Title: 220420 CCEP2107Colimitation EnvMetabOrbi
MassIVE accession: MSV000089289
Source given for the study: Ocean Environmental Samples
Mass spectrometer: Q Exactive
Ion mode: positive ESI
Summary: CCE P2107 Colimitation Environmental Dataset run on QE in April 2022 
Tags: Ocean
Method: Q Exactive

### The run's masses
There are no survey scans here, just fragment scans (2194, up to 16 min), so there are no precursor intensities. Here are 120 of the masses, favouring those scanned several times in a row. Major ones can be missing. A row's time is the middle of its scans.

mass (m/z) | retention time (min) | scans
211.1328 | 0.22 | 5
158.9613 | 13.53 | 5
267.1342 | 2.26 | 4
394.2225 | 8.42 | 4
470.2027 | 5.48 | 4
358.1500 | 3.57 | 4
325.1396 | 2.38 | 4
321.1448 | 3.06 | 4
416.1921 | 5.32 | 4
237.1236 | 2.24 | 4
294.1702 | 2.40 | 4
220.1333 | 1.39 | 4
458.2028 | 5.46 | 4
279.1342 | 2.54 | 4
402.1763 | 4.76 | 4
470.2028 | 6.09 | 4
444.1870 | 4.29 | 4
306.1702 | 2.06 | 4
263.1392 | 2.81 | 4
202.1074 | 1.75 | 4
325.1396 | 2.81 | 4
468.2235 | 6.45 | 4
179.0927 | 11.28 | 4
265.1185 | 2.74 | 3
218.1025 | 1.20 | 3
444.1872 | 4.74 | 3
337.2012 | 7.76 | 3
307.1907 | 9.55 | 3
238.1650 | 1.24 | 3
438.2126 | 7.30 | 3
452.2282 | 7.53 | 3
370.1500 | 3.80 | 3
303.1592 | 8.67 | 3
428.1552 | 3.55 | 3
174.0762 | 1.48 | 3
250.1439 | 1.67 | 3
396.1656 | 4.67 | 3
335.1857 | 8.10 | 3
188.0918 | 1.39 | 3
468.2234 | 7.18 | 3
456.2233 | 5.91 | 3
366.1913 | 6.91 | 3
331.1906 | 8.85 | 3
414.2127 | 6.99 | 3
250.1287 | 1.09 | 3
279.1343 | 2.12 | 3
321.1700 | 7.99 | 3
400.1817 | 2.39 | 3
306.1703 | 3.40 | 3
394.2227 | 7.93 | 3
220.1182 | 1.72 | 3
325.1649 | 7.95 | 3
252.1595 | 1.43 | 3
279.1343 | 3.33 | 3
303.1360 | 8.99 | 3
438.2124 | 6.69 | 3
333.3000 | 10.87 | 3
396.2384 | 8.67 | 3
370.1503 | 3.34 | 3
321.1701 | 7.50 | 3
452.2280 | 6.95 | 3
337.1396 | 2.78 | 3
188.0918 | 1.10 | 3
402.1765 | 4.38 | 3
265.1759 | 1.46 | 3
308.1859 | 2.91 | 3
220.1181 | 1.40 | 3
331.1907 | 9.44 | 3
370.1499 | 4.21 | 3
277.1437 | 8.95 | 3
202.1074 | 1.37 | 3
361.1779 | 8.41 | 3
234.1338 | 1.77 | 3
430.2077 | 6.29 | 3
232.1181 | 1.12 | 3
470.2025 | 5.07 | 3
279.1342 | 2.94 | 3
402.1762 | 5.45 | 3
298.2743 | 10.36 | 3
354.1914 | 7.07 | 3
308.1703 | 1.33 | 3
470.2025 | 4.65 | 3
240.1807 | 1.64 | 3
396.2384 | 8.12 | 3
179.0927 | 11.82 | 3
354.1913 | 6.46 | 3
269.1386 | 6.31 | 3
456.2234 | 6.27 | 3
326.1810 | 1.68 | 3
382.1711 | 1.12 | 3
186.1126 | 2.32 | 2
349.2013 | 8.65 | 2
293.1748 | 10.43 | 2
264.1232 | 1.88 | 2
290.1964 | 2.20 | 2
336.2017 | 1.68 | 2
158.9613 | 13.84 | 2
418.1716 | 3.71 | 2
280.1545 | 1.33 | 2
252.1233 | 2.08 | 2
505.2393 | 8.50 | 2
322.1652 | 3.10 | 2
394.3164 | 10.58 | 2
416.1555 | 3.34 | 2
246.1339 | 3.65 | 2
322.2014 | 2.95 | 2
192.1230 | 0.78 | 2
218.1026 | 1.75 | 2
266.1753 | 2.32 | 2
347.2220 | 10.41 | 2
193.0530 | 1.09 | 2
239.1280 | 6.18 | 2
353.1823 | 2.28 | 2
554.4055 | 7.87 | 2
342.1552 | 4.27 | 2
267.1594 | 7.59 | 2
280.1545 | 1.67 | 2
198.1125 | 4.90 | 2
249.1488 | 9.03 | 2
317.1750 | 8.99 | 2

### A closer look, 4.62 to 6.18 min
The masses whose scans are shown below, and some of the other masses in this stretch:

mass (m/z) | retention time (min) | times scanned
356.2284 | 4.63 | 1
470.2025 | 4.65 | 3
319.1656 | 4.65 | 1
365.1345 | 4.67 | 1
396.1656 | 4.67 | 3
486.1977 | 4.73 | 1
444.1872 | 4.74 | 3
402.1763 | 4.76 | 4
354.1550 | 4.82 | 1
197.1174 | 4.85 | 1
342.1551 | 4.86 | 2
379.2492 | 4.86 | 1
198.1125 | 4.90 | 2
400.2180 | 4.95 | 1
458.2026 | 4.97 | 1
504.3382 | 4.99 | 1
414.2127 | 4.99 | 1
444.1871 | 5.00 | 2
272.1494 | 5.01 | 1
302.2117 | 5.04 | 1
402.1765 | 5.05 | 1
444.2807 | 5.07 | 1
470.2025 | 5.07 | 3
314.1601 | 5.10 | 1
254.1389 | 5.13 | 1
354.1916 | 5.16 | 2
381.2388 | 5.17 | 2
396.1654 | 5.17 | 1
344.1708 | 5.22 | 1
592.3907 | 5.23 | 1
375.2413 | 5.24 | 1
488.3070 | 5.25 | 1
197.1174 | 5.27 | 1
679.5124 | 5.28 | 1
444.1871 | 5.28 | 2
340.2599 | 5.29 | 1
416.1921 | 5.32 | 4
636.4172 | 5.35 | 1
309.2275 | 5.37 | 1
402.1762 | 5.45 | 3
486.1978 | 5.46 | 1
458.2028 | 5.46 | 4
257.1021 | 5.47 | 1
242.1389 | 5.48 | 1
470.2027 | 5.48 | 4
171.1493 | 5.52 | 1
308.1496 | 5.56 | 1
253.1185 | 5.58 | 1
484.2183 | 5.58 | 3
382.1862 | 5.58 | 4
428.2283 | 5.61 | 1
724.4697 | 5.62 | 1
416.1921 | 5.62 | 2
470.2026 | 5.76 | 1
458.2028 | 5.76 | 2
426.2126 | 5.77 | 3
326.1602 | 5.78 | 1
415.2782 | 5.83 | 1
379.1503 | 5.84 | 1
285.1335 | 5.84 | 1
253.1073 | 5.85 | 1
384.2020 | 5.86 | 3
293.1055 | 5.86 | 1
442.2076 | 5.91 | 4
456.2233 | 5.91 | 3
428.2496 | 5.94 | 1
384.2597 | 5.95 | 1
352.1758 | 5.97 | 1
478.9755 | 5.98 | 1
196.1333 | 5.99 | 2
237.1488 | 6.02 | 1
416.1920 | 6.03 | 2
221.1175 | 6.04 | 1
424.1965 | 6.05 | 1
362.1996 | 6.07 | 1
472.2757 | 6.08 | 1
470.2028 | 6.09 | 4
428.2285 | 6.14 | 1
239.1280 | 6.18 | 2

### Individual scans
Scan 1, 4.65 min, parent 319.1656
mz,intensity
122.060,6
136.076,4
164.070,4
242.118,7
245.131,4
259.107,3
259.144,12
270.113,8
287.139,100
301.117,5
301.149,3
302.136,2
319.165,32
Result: Ion C17H23N2O4+, likely [M+H]+ of C17H22N2O4; structure open.
Peak assignments: 122.060 = C7H8NO+ (C10H15NO3 lost) | 242.118 = C15H16NO2+ (C2H7NO2 lost) | 259.144 = C15H19N2O2+ (C2H4O2 lost) | 270.113 = C16H16NO3+ | 287.139 = C16H19N2O3+ (CH4O lost) | 319.165 = precursor

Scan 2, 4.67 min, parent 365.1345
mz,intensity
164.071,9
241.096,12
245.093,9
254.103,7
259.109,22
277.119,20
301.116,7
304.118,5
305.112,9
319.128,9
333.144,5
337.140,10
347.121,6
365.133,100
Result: Best ion formula, uncertain: C17H21N2O7+.
Peak assignments: 164.071 = C9H10NO2+ | 241.096 = C14H13N2O2+ (C3H8O5 lost) | 254.103 = C12H16NO5+ (C5H5NO2 lost) | 259.109 = C14H15N2O3+ (C3H6O4 lost) | 277.119 = C14H17N2O4+ (C3H4O3 lost) | 301.116 = C13H19NO7+• | 304.118 = C16H18NO5+ (CH3NO2 lost) | 319.128 = C16H19N2O5+ (CH2O2 lost) | 337.140 = C16H21N2O6+ (CO lost) | 365.133 = precursor

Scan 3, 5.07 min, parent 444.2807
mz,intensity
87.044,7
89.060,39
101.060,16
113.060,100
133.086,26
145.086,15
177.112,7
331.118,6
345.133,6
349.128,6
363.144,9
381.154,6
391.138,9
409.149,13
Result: Tentatively CCOC(=O)CCOCCOCCOCCOCCOCCOCCOCCO or a related isomer (C19H38O10, [M+NH4]+).
Possible structures for C19H38O10 [M+NH4]+ (probability): CCOC(=O)CCOCCOCCOCCOCCOCCOCCOCCO, p=0.22 | COCCOCCOCCOCCOCCOCCOCCOCCC(=O)OC, p=0.03 | not listed, p=0.75
Peak assignments: 87.044 = C4H7O2+ | 89.060 = C4H9O2+ | 101.060 = C5H9O2+ | 113.060 = C6H9O2+ | 133.086 = C6H13O3+ | 145.086 = C7H13O3+ | 177.112 = C8H17O4+

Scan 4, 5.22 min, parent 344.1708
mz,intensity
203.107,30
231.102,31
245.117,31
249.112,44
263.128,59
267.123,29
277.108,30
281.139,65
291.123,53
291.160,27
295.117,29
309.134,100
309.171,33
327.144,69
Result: Ion C16H26NO7+, likely [M+NH4]+ of C16H22O7; structure open.
Peak assignments: 203.107 = C13H15O2+ | 231.102 = C14H15O3+ | 245.117 = C15H17O3+ | 249.112 = C14H17O4+ | 263.128 = C15H19O4+ | 267.123 = C14H19O5+ (C2H7NO2 lost) | 277.108 = C15H17O5+ | 281.139 = C15H21O5+ (CH5NO2 lost) | 291.123 = C16H19O5+ (2 H2O + NH3 lost) | 295.117 = C15H19O6+ | 309.134 = C16H21O6+ (H2O + NH3 lost) | 327.144 = C16H23O7+ (NH3 lost)

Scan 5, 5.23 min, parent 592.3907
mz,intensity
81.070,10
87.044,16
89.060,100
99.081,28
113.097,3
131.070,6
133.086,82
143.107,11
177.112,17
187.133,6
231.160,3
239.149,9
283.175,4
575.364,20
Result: Ion C26H58NO13+, likely [M+NH4]+ of C26H54O13; structure open. Likely class: Organooxygen compounds.
Peak assignments: 81.070 = C6H9+ | 87.044 = C4H7O2+ | 89.060 = C4H9O2+ | 99.081 = C6H11O+ | 131.070 = C6H11O3+ | 133.086 = C6H13O3+ | 143.107 = C8H15O2+ | 177.112 = C8H17O4+ | 187.133 = C10H19O3+ | 239.149 = C10H23O6+ | 283.175 = C12H27O7+ | 575.364 = C26H55O13+ (NH3 lost)

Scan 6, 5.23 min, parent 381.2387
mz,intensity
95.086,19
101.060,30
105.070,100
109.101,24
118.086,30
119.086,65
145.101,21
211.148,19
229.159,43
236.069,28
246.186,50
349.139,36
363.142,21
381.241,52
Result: Fragments with one fitting formula: 145.101 C11H13+, 119.086 C9H11+, 118.086 C5H12NO2+, 109.101 C8H13+, 105.070 C8H9+, 101.060 C5H9O2+, 95.086 C7H11+. Formula candidates: C20H33N2O5+ 0.29.

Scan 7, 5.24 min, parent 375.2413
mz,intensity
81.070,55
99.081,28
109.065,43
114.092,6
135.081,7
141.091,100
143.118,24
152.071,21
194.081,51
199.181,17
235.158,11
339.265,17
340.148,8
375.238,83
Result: Neutral losses: HCl to 339.265. Fragments with one fitting formula: 152.071 C8H10NO2+, 143.118 C7H15N2O+, 141.091 C8H13O2+, 135.081 C9H11O+, 114.092 C6H12NO+, 109.065 C7H9O+, 99.081 C6H11O+, 81.070 C6H9+.

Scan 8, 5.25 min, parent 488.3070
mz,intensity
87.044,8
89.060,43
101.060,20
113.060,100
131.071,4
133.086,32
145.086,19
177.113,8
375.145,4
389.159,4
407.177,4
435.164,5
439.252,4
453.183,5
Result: Ion C21H46NO11+, likely [M+NH4]+ of C21H42O11; structure open.
Possible structures for C21H42O11 [M+NH4]+ (probability): CCOC(=O)CCOCCOCCOCCOCCOCCOCCOCCOCCO, p=0.27 | not listed, p=0.73
Peak assignments: 87.044 = C4H7O2+ | 89.060 = C4H9O2+ | 101.060 = C5H9O2+ | 113.060 = C6H9O2+ | 131.071 = C6H11O3+ | 133.086 = C6H13O3+ | 145.086 = C7H13O3+ | 177.113 = C8H17O4+

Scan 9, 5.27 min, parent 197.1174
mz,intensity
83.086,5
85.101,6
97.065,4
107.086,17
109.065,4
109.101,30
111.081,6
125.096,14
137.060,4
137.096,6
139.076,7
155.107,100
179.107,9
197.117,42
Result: Composition C11H17O3+; not identified further.
Peak assignments: 83.086 = C6H11+ (C5H6O3 lost) | 85.101 = C6H13+ (C5H4O3 lost) | 97.065 = C6H9O+ (C5H8O2 lost) | 107.086 = C8H11+ (C3H6O3 lost) | 109.101 = C8H13+ (C3H4O3 lost) | 111.081 = C7H11O+ (C4H6O2 lost) | 125.096 = C8H13O+ (C3H4O2 lost) | 137.060 = C8H9O2+ (C3H8O lost) | 137.096 = C9H13O+ (C2H4O2 lost) | 139.076 = C8H11O2+ (C3H6O lost) | 155.107 = C9H15O2+ (C2H2O lost) | 179.107 = C11H15O2+ (H2O lost) | 197.117 = precursor

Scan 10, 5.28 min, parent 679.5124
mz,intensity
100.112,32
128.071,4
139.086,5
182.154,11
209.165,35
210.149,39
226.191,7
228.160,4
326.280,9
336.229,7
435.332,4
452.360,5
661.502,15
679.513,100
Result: Tentatively O=C1CCCCC(=O)NCCCCCCNC(=O)CCCCC(=O)NCCCCCCNC(=O)CCCCC(=O)NCCCCCCN1 or a related isomer (C36H66N6O6, [M+H]+). Likely class: Lactams.
Possible structures for C36H66N6O6 [M+H]+ (probability): O=C1CCCCC(=O)NCCCCCCNC(=O)CCCCC(=O)NCCCCCCNC(=O)CCCCC(=O)NCCCCCCN1, p=0.35 | not listed, p=0.65
Peak assignments: 100.112 = C6H14N+ | 128.071 = C6H10NO2+ | 139.086 = C7H11N2O+ | 182.154 = C11H20NO+ | 209.165 = C12H21N2O+ | 210.149 = C12H20NO2+ | 226.191 = C12H24N3O+ | 228.160 = C12H22NO3+ | 326.280 = C18H36N3O2+ | 336.229 = C18H30N3O3+ | 435.332 = C24H43N4O3+ | 452.360 = C24H46N5O3+ | 661.502 = C36H65N6O5+ (H2O lost) | 679.513 = precursor

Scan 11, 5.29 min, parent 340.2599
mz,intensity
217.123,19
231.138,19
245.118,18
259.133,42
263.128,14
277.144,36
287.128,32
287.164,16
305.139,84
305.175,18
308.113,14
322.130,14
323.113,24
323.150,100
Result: Best ion formula, uncertain: C18H34N3O3+. The call may need more than this one scan. Some main peaks are unassigned, so the spectrum may be mixed.

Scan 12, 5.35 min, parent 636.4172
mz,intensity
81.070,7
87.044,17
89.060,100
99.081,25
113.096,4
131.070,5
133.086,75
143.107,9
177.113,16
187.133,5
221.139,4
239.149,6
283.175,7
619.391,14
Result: Ion C28H62NO14+, likely [M+NH4]+ of C28H58O14; structure open.
Peak assignments: 81.070 = C6H9+ | 87.044 = C4H7O2+ | 89.060 = C4H9O2+ | 99.081 = C6H11O+ | 131.070 = C6H11O3+ | 133.086 = C6H13O3+ | 143.107 = C8H15O2+ | 177.113 = C8H17O4+ | 187.133 = C10H19O3+ | 239.149 = C10H23O6+ | 283.175 = C12H27O7+ | 619.391 = C28H59O14+ (NH3 lost)

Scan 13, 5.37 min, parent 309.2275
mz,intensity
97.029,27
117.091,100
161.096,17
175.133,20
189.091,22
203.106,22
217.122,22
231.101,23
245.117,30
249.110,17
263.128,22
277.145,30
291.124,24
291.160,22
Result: Ion C15H33O6+, likely [M+H]+ of C15H32O6; structure open. Some main peaks are unassigned, so the spectrum may be mixed.

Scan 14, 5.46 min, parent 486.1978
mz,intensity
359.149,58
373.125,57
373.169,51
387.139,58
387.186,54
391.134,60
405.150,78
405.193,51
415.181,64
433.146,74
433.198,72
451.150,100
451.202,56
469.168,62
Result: Composition C22H32NO11+; not identified further.

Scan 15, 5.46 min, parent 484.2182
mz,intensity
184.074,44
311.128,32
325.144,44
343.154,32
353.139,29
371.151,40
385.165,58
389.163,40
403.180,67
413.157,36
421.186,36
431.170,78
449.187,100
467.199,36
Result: Unknown.

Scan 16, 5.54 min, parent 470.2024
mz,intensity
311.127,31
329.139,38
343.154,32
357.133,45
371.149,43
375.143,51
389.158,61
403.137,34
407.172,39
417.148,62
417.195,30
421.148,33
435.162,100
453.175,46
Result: Ion C22H32NO10+, likely [M+NH4]+ of C22H28O10; structure open.
Peak assignments: 311.127 = C19H19O4+ | 329.139 = C19H21O5+ | 343.154 = C20H23O5+ | 357.133 = C20H21O6+ | 371.149 = C21H23O6+ | 375.143 = C20H23O7+ | 407.172 = C21H27O8+ (CH5NO2 lost) | 453.175 = C22H29O10+ (NH3 lost)

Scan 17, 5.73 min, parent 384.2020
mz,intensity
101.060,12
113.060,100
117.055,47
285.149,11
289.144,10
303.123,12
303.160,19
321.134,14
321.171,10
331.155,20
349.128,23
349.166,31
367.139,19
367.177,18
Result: Ion C19H30NO7+, likely [M+NH4]+ of C19H26O7; structure open.
Peak assignments: 101.060 = C5H9O2+ | 113.060 = C6H9O2+ | 117.055 = C5H9O3+ | 285.149 = C18H21O3+ | 289.144 = C17H21O4+ | 303.123 = C17H19O5+ | 303.160 = C18H23O4+ | 321.134 = C17H21O6+ | 321.171 = C18H25O5+ (CH5NO2 lost) | 331.155 = C19H23O5+ (2 H2O + NH3 lost) | 349.166 = C19H25O6+ (H2O + NH3 lost)

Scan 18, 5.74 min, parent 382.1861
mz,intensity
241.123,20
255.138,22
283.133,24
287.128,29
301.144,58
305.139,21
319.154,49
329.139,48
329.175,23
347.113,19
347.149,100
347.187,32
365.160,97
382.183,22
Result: Composition C19H28NO7+; not identified further.
Peak assignments: 241.123 = C16H17O2+ | 255.138 = C17H19O2+ | 283.133 = C18H19O3+ | 287.128 = C17H19O4+ | 301.144 = C18H21O4+ | 305.139 = C17H21O5+ (C2H7NO2 lost) | 319.154 = C18H23O5+ (CH5NO2 lost) | 329.139 = C19H21O5+ (2 H2O + NH3 lost) | 347.149 = C19H23O6+ (H2O + NH3 lost) | 365.160 = C19H25O7+ (NH3 lost) | 382.183 = precursor

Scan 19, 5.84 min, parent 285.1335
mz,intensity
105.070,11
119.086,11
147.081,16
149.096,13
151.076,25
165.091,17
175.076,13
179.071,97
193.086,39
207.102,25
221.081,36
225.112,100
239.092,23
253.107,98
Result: Ion C14H21O6+, likely [M+H]+ of C14H20O6; structure open.
Peak assignments: 105.070 = C8H9+ (C6H12O6 lost) | 119.086 = C9H11+ (C5H10O6 lost) | 147.081 = C10H11O+ (C4H10O5 lost) | 149.096 = C10H13O+ (C4H8O5 lost) | 151.076 = C9H11O2+ (C5H10O4 lost) | 165.091 = C10H13O2+ (C4H8O4 lost) | 175.076 = C11H11O2+ | 179.071 = C10H11O3+ (C4H10O3 lost) | 193.086 = C11H13O3+ (C3H8O3 lost) | 207.102 = C12H15O3+ (C2H6O3 lost) | 221.081 = C12H13O4+ | 225.112 = C12H17O4+ (C2H4O2 lost) | 239.092 = C12H15O5+ (C2H6O lost) | 253.107 = C13H17O5+ (CH4O lost)

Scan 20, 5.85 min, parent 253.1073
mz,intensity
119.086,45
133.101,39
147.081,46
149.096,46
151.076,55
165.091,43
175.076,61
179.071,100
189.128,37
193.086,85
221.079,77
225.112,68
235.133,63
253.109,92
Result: Neutral losses: CO to 225.112, C2H4O2 to 193.086. Fragments with one fitting formula: 165.091 C10H13O2+, 151.076 C9H11O2+, 149.096 C10H13O+, 133.101 C10H13+, 119.086 C9H11+.

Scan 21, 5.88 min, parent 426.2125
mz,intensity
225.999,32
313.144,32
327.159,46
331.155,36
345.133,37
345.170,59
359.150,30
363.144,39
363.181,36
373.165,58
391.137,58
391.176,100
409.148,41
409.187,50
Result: Composition C21H32NO8+; not identified further.
Peak assignments: 313.144 = C19H21O4+ | 327.159 = C20H23O4+ | 331.155 = C19H23O5+ | 345.133 = C19H21O6+ | 345.170 = C20H25O5+ | 359.150 = C20H23O6+ | 363.144 = C19H23O7+ | 363.181 = C20H27O6+ (CH5NO2 lost) | 373.165 = C21H25O6+ (2 H2O + NH3 lost) | 391.176 = C21H27O7+ (H2O + NH3 lost) | 409.187 = C21H29O8+ (NH3 lost)

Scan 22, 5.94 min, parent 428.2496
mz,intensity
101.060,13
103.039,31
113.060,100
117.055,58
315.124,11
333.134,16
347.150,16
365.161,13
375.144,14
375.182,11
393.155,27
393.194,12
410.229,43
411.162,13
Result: Ion C18H38NO10+, likely [M+NH4]+ of C18H34O10; structure open.
Peak assignments: 101.060 = C5H9O2+ | 103.039 = C4H7O3+ | 113.060 = C6H9O2+ | 117.055 = C5H9O3+

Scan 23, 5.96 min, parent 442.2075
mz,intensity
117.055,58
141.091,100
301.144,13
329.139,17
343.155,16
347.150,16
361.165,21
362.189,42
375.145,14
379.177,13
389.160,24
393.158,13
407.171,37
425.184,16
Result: Ion C21H32NO9+, likely [M+NH4]+ of C21H28O9; structure open.
Peak assignments: 117.055 = C5H9O3+ | 141.091 = C8H13O2+ | 301.144 = C18H21O4+ | 329.139 = C19H21O5+ | 343.155 = C20H23O5+ | 347.150 = C19H23O6+ | 361.165 = C20H25O6+ | 375.145 = C20H23O7+ | 379.177 = C20H27O7+ (CH5NO2 lost) | 389.160 = C21H25O7+ (2 H2O + NH3 lost) | 407.171 = C21H27O8+ (H2O + NH3 lost)

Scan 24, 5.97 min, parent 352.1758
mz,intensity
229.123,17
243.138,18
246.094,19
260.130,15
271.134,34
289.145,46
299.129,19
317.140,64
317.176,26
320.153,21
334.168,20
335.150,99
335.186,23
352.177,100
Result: Composition C18H26NO6+; not identified further.
Peak assignments: 229.123 = C15H17O2+ (C3H9NO4 lost) | 243.138 = C16H19O2+ (C2H7NO4 lost) | 271.134 = C17H19O3+ | 289.145 = C17H21O4+ (CH5NO2 lost) | 299.129 = C18H19O4+ (2 H2O + NH3 lost) | 317.140 = C18H21O5+ (H2O + NH3 lost) | 335.150 = C18H23O6+ (NH3 lost) | 352.177 = precursor

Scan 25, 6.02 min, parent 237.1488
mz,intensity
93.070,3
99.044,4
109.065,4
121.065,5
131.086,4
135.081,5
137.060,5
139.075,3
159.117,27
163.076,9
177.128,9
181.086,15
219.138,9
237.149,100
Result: Ion C14H21O3+, likely [M+H]+ of C14H20O3; structure open.
Peak assignments: 93.070 = C7H9+ (C7H12O3 lost) | 99.044 = C5H7O2+ (C9H14O lost) | 109.065 = C7H9O+ (C7H12O2 lost) | 121.065 = C8H9O+ (C6H12O2 lost) | 131.086 = C10H11+ (C4H10O3 lost) | 135.081 = C9H11O+ (C5H10O2 lost) | 137.060 = C8H9O2+ (C6H12O lost) | 139.075 = C8H11O2+ (C6H10O lost) | 159.117 = C12H15+ (C2H6O3 lost) | 163.076 = C10H11O2+ (C4H10O lost) | 177.128 = C12H17O+ (C2H4O2 lost) | 181.086 = C10H13O3+ (C4H8 lost) | 219.138 = C14H19O2+ (H2O lost) | 237.149 = precursor

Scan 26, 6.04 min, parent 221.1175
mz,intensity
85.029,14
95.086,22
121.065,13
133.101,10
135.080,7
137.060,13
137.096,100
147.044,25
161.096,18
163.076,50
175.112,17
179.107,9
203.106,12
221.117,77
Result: Composition C13H17O3+; not identified further.
Peak assignments: 85.029 = C4H5O2+ (C9H12O lost) | 95.086 = C7H11+ (C6H6O3 lost) | 121.065 = C8H9O+ (C5H8O2 lost) | 133.101 = C10H13+ (C3H4O3 lost) | 135.080 = C9H11O+ (C4H6O2 lost) | 137.060 = C8H9O2+ (C5H8O lost) | 137.096 = C9H13O+ (C4H4O2 lost) | 147.044 = C9H7O2+ (C4H10O lost) | 161.096 = C11H13O+ (C2H4O2 lost) | 163.076 = C10H11O2+ (C3H6O lost) | 175.112 = C12H15O+ (CH2O2 lost) | 179.107 = C11H15O2+ (C2H2O lost) | 203.106 = C13H15O2+ (H2O lost) | 221.117 = precursor

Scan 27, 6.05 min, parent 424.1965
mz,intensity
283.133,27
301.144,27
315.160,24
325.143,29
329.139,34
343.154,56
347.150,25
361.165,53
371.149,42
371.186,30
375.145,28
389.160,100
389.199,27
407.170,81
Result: Ion C21H30NO8+, likely [M+NH4]+ of C21H26O8; structure open.
Peak assignments: 283.133 = C18H19O3+ | 301.144 = C18H21O4+ (C3H9NO4 lost) | 315.160 = C19H23O4+ (C2H7NO4 lost) | 325.143 = C20H21O4+ | 329.139 = C19H21O5+ | 343.154 = C20H23O5+ | 347.150 = C19H23O6+ (C2H7NO2 lost) | 361.165 = C20H25O6+ (CH5NO2 lost) | 371.149 = C21H23O6+ (2 H2O + NH3 lost) | 375.145 = C20H23O7+ | 389.160 = C21H25O7+ (H2O + NH3 lost) | 407.170 = C21H27O8+ (NH3 lost)

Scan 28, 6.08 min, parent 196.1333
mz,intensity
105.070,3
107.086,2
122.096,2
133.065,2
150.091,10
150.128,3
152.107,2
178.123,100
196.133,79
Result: Composition C11H18NO2+; not identified further.
Peak assignments: 150.091 = C9H12NO+ (C2H6O lost) | 178.123 = C11H16NO+ (H2O lost) | 196.133 = precursor

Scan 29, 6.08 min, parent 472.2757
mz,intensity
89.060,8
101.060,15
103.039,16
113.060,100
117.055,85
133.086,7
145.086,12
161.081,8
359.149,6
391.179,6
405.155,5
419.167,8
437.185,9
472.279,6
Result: Ion C20H42NO11+, likely [M+NH4]+ of C20H38O11; structure open.
Possible structures for C20H38O11 [M+NH4]+ (probability): CCOC(=O)CCOCCOCCOCCOCCOCCOCCOCC(=O)OC, p=0.09 | COC(=O)CCOCCOCCOCCOCCOCCOCCOCCC(=O)OC, p=0.04 | not listed, p=0.87
Peak assignments: 89.060 = C4H9O2+ | 101.060 = C5H9O2+ | 103.039 = C4H7O3+ | 113.060 = C6H9O2+ | 117.055 = C5H9O3+ | 133.086 = C6H13O3+ | 145.086 = C7H13O3+ | 161.081 = C7H13O4+ | 472.279 = precursor

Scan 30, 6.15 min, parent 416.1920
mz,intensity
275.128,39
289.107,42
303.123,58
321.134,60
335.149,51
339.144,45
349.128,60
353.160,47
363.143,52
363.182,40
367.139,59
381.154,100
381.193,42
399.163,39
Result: Composition C19H30NO9+; not identified further.
Peak assignments: 275.128 = C16H19O4+ | 289.107 = C16H17O5+ | 303.123 = C17H19O5+ | 321.134 = C17H21O6+ | 335.149 = C18H23O6+ | 339.144 = C17H23O7+ (C2H7NO2 lost) | 349.128 = C18H21O7+ | 353.160 = C18H25O7+ (CH5NO2 lost) | 363.143 = C19H23O7+ (2 H2O + NH3 lost) | 367.139 = C18H23O8+ | 381.154 = C19H25O8+ (H2O + NH3 lost)

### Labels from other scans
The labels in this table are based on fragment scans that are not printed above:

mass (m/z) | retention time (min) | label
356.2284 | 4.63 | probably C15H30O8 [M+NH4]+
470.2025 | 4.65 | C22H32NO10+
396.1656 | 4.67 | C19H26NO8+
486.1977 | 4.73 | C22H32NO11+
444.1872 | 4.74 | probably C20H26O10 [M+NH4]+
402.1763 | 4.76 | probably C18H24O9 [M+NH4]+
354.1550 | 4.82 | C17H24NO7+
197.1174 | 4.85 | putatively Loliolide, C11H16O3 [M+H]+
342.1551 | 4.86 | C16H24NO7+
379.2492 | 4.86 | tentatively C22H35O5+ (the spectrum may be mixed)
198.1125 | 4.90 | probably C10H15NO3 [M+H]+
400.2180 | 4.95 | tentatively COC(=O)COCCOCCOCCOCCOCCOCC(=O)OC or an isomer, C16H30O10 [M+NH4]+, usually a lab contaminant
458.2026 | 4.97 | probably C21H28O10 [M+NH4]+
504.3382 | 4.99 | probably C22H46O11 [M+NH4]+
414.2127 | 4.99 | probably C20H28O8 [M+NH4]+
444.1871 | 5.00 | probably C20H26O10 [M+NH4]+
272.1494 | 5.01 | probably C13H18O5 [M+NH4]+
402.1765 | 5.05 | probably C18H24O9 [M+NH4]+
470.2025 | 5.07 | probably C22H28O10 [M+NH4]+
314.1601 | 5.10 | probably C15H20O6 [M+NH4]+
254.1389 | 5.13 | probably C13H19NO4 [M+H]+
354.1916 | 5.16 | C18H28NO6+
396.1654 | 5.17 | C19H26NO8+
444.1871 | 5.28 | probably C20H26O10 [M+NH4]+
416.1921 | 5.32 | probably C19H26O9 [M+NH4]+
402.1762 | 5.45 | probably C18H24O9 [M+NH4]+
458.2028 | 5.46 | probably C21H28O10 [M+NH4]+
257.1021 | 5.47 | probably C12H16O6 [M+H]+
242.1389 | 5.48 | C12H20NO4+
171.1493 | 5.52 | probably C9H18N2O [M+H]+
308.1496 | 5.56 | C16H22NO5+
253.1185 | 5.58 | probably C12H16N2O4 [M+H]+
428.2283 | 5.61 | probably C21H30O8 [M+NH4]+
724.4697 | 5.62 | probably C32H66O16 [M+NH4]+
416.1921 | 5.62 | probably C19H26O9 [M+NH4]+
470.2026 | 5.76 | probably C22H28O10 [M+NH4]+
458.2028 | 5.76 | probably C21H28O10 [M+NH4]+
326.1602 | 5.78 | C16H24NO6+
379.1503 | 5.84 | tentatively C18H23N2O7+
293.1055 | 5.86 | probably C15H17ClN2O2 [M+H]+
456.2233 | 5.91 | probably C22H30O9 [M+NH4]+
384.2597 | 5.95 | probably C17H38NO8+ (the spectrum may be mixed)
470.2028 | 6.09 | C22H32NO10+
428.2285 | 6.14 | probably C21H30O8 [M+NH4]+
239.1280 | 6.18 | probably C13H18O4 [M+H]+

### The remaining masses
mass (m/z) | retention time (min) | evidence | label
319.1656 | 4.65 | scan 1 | probably C17H22N2O4 [M+H]+
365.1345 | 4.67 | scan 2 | tentatively C17H21N2O7+
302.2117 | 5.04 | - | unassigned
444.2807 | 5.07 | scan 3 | tentatively CCOC(=O)CCOCCOCCOCCOCCOCCOCCOCCO or an isomer, C19H38O10 [M+NH4]+, usually a lab contaminant
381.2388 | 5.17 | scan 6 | unassigned
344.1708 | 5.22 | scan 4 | probably C16H22O7 [M+NH4]+
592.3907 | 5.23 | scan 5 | probably C26H54O13 [M+NH4]+
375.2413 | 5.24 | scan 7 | unassigned
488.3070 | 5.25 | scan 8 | probably C21H42O11 [M+NH4]+
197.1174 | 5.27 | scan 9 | C11H17O3+
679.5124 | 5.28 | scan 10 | tentatively O=C1CCCCC(=O)NCCCCCCNC(=O)CCCCC(=O)NCCCCCCNC(=O)CCCCC(=O)NCCCCCCN1 or an isomer, C36H66N6O6 [M+H]+, usually a lab contaminant
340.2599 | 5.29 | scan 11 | tentatively C18H34N3O3+ (the spectrum may be mixed)
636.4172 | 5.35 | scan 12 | probably C28H58O14 [M+NH4]+
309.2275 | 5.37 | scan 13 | probably C15H32O6 [M+H]+ (the spectrum may be mixed)
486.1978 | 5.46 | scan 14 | probably C22H32NO11+
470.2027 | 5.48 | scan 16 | probably C22H28O10 [M+NH4]+
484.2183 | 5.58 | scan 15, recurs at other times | unassigned (perhaps background, or a peak's tail)
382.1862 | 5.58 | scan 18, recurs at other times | C19H28NO7+ (perhaps background, or a peak's tail)
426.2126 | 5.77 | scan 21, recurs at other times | C21H32NO8+ (perhaps background, or a peak's tail)
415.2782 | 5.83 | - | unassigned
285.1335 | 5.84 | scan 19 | probably C14H20O6 [M+H]+
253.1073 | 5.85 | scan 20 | unassigned
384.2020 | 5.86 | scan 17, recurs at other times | probably C19H26O7 [M+NH4]+ (perhaps background, or a peak's tail)
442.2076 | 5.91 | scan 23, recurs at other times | probably C21H28O9 [M+NH4]+ (perhaps background, or a peak's tail)
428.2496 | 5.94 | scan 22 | probably C18H34O10 [M+NH4]+
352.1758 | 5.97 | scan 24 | C18H26NO6+
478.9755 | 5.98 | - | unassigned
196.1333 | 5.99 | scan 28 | C11H18NO2+
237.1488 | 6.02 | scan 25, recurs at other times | probably C14H20O3 [M+H]+ (perhaps background, or a peak's tail)
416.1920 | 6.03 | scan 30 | C19H30NO9+
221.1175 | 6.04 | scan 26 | C13H17O3+
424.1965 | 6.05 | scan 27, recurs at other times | probably C21H26O8 [M+NH4]+ (perhaps background, or a peak's tail)
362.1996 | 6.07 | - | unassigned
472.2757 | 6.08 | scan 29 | probably C20H38O11 [M+NH4]+